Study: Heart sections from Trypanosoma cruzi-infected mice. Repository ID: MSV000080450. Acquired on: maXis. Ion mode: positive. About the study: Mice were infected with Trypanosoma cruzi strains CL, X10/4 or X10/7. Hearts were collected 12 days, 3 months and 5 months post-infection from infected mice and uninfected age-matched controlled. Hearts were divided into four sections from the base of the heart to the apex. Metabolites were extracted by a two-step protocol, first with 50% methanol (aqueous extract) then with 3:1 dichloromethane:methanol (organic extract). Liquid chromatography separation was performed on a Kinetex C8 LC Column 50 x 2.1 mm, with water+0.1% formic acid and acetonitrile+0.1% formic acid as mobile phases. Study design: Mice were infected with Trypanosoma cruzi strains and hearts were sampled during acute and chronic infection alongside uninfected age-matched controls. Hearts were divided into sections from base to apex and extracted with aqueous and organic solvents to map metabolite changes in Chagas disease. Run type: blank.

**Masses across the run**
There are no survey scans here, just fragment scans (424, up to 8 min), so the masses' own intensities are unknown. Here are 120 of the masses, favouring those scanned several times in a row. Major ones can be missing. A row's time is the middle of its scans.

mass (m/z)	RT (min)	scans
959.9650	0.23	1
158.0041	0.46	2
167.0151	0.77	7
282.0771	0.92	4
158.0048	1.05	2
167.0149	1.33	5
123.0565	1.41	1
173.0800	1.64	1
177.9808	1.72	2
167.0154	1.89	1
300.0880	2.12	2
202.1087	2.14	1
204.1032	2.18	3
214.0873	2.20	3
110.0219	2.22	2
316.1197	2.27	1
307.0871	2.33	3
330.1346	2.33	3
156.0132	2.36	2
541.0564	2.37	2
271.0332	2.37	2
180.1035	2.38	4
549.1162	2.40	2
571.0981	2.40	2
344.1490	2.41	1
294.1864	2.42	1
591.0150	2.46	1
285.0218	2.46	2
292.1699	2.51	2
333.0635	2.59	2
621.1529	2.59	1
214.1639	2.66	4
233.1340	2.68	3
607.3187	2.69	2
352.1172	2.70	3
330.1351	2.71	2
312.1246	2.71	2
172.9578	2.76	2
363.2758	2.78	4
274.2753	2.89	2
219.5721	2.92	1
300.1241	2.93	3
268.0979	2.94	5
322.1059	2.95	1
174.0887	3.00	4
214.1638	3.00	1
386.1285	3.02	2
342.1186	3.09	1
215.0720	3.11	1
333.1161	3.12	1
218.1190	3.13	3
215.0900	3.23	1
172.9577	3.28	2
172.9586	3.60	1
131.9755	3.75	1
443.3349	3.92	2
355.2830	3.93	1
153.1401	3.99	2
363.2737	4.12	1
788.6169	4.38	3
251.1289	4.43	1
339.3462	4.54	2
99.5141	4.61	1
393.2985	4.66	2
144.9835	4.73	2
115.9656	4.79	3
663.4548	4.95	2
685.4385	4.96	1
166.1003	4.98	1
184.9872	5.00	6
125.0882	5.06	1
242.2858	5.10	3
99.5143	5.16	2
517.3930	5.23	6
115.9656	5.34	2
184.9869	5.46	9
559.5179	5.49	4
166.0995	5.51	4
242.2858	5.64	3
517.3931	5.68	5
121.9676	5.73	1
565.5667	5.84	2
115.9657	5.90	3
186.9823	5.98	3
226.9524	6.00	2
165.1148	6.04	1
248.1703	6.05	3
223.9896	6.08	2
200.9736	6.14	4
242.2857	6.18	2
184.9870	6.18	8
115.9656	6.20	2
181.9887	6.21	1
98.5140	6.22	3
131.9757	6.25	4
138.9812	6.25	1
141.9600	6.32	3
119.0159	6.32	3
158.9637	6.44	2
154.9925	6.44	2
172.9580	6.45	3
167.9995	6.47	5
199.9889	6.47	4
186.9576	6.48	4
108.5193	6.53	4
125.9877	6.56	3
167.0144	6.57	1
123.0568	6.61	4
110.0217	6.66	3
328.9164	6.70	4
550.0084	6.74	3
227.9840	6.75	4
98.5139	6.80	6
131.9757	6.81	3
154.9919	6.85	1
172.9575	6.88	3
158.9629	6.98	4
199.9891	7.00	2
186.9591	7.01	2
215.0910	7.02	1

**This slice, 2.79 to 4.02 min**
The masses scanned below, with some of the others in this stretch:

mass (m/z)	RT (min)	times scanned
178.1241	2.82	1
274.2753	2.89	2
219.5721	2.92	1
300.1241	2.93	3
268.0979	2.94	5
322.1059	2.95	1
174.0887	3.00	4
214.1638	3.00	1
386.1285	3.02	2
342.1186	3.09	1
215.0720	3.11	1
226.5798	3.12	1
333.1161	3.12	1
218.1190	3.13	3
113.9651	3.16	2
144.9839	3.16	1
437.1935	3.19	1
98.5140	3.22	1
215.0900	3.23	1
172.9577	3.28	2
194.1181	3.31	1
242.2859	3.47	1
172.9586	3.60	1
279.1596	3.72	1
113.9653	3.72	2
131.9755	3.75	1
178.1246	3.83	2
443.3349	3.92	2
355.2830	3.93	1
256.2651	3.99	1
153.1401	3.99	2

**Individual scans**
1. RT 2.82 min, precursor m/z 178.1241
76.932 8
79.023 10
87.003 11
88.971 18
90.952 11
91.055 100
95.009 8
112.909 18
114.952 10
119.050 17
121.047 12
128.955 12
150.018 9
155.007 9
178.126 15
Best ion formula, uncertain: C11H16NO+. A better scan would help confirm this.
Peak assignments:
- 91.055 C7H7+ loss of C4H9NO
- 119.050 C8H7O+ loss of C3H9N

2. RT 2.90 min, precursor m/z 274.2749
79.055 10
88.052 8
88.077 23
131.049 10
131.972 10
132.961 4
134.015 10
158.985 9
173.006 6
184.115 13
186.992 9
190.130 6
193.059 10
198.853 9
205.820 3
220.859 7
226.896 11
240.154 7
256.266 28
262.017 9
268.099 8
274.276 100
Best ion formula, uncertain: C16H36NO2+.

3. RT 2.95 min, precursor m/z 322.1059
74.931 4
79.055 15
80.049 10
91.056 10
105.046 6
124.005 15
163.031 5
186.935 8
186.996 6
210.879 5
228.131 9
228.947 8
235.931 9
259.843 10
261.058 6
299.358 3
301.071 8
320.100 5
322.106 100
Ion formula C17H17NNaO4+; adduct and structure open. Another ion of the same compound would help confirm this.

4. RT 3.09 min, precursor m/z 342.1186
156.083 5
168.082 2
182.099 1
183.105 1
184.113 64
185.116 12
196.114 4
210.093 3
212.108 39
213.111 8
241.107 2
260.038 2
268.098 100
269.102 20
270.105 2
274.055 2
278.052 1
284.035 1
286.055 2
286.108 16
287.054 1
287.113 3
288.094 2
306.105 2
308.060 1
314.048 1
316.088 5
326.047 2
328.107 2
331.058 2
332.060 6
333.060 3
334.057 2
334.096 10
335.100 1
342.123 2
Likely metal adduct ion.

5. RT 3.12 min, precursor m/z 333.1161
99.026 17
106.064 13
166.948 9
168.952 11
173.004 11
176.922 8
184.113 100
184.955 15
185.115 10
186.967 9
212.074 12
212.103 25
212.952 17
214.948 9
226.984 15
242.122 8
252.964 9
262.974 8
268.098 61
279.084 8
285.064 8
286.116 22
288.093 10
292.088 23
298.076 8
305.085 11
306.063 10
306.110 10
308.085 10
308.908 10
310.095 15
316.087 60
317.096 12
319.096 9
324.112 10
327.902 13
Ranked ion formulas (unconfirmed): C12H22N4O3PS+, score 0.09. Mass differences fit C2H4 to 305.085.

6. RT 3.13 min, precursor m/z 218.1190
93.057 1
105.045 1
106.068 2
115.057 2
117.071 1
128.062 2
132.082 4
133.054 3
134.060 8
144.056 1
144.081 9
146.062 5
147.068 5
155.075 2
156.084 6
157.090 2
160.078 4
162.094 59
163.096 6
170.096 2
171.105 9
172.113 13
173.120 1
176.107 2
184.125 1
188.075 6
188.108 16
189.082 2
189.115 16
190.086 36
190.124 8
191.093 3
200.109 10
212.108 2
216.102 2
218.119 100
Likely formula C13H15NO2 ([M+H]+, ion C13H16NO2+).
Peak assignments:
- 132.082 C9H10N+ loss of C4H6O2
- 134.060 C8H8NO+ loss of C5H8O
- 144.081 C10H10N+ loss of C3H6O2
- 146.062 C9H8NO+ loss of C4H8O
- 172.113 C12H14N+ loss of CH2O2
- 188.108 C12H14NO+ loss of CH2O
- 190.086 C11H12NO2+ loss of C2H4
- 190.124 C12H16NO+ loss of CO
- 200.109 C13H14NO+ loss of H2O
- 218.119 precursor
Candidates for C13H15NO2 [M+H]+, with the chance of each:
- O=Cc1cc2c3c(c1O)CCCN3CCC2, p=0.49
- O=CC1CCN2CCCc3c(O)ccc1c32, p=0.05
- O=CC1(O)CCN2CCCc3cccc1c32, p=0.03
- not listed, p=0.43

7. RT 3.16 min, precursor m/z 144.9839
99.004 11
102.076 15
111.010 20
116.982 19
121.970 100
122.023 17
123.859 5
Best ion formula, uncertain: C5H2N2NaS+. A better scan would help confirm this. Some main peaks are unassigned, so the spectrum may be mixed.

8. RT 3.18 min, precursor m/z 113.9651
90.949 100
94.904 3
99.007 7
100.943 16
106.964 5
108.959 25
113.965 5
Probably not a sample metabolite as such: iron adduct ion, FeC2H4NO+. A better scan would help confirm this.

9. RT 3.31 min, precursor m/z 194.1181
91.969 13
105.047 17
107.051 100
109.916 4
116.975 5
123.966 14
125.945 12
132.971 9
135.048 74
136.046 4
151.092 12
Best ion formula, uncertain: C11H16NO2+. A better scan would help confirm this. Some main peaks are unassigned, so the spectrum may be mixed.

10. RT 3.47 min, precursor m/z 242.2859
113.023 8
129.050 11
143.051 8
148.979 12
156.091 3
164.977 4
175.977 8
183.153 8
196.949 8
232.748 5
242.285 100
Ion formula C16H36N+; adduct and structure open. A better scan would help confirm this.

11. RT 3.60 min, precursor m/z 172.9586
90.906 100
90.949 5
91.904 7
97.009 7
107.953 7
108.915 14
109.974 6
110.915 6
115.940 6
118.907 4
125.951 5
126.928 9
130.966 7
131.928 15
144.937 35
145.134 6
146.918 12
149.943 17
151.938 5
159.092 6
Likely inorganic or metal-containing ion.

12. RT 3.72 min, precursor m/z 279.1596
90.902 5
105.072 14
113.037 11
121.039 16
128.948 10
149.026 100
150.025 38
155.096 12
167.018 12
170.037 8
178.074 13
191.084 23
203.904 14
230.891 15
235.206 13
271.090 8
Likely formula C16H22O4 ([M+H]+, ion C16H23O4+). Some main peaks are unassigned, so the spectrum may be mixed.

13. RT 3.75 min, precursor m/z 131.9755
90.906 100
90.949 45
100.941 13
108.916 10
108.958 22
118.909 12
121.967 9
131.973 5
Likely inorganic or metal-containing ion.

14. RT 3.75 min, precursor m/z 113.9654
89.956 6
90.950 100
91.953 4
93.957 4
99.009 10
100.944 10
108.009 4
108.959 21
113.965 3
Probably not a sample metabolite as such: iron adduct ion, FeC2H4NO+.

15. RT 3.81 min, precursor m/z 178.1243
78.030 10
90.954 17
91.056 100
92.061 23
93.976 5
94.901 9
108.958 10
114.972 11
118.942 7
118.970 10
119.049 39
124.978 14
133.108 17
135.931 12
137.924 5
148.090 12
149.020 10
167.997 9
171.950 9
Ion formula C11H16NO+; adduct and structure open. A better scan would help confirm this.
Peak assignments:
- 91.056 C7H7+ loss of C4H9NO
- 119.049 C8H7O+ loss of C3H9N
Candidates for C11H16NO [M]+, with the chance of each:
- (2-formylphenyl)methyl-trimethylazanium, C[N+](C)(C)Cc1ccccc1C=O, p=0.34
- (4-formylphenyl)methyl-trimethylazanium, C[N+](C)(C)Cc1ccc(C=O)cc1, p=0.22
- trimethyl-(2-oxo-1-phenylethyl)azanium, C[N+](C)(C)C(C=O)c1ccccc1, p=0.05
- trimethyl(phenacyl)azanium, C[N+](C)(C)CC(=O)c1ccccc1, p=0.04
- not listed, p=0.35

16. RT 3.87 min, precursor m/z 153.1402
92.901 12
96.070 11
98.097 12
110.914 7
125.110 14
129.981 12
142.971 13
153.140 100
Ion formula C9H17N2+; adduct and structure open. A better scan would help confirm this.

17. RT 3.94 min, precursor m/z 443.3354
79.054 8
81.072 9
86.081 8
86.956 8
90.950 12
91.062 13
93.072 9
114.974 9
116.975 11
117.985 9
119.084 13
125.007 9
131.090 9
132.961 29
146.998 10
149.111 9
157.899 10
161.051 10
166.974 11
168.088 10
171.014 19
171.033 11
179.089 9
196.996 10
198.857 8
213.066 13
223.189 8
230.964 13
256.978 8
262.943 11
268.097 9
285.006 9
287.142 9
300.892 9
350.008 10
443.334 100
Ion formula C23H48NaO6+; adduct and structure open. Another ion of the same compound would help confirm this. Some main peaks are unassigned, so the spectrum may be mixed.

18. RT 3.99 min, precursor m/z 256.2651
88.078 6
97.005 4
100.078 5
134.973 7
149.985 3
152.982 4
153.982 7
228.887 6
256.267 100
Ion formula C16H34NO+; adduct and structure open. A better scan would help confirm this.

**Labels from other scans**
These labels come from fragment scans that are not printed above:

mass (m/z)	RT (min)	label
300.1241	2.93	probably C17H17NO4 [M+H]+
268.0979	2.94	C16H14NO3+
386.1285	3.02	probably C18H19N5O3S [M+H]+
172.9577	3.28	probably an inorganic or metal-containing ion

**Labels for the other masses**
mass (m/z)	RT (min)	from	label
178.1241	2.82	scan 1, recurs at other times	tentatively C11H16NO+ (perhaps background, or a peak's tail)
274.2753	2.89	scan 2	tentatively C16H36NO2+
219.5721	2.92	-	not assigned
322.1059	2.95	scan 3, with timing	probably [M+Na]+ of the molecule that gives 300.1241 (C17H17NO4)
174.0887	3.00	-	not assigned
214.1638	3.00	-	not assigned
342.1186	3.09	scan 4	probably a metal adduct ion
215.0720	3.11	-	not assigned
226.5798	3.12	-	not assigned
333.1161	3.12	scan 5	not assigned
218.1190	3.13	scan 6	probably C13H15NO2 [M+H]+
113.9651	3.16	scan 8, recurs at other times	probably an iron adduct ion (perhaps background, or a peak's tail)
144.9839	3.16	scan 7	tentatively C5H2N2NaS+ (the spectrum may be mixed)
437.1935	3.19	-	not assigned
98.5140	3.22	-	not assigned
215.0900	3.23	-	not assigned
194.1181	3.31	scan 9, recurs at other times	tentatively C11H16NO2+ (the spectrum may be mixed) (perhaps background, or a peak's tail)
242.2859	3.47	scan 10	probably C16H36N+
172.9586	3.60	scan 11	probably an inorganic or metal-containing ion
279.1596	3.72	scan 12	probably C16H22O4 [M+H]+ (the spectrum may be mixed)
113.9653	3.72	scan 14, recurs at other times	probably an iron adduct ion (perhaps background, or a peak's tail)
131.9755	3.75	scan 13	probably an inorganic or metal-containing ion
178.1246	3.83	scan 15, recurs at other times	probably C11H16NO+ (perhaps background, or a peak's tail)
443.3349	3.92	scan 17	probably C23H48NaO6+ (the spectrum may be mixed)
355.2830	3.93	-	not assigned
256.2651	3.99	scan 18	probably C16H34NO+
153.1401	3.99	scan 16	probably C9H17N2+

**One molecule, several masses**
- At 2.93 min, 2 masses probably come from one molecule, C17H17NO4: 300.1241 [M+H]+ and 322.1059 [M+Na]+.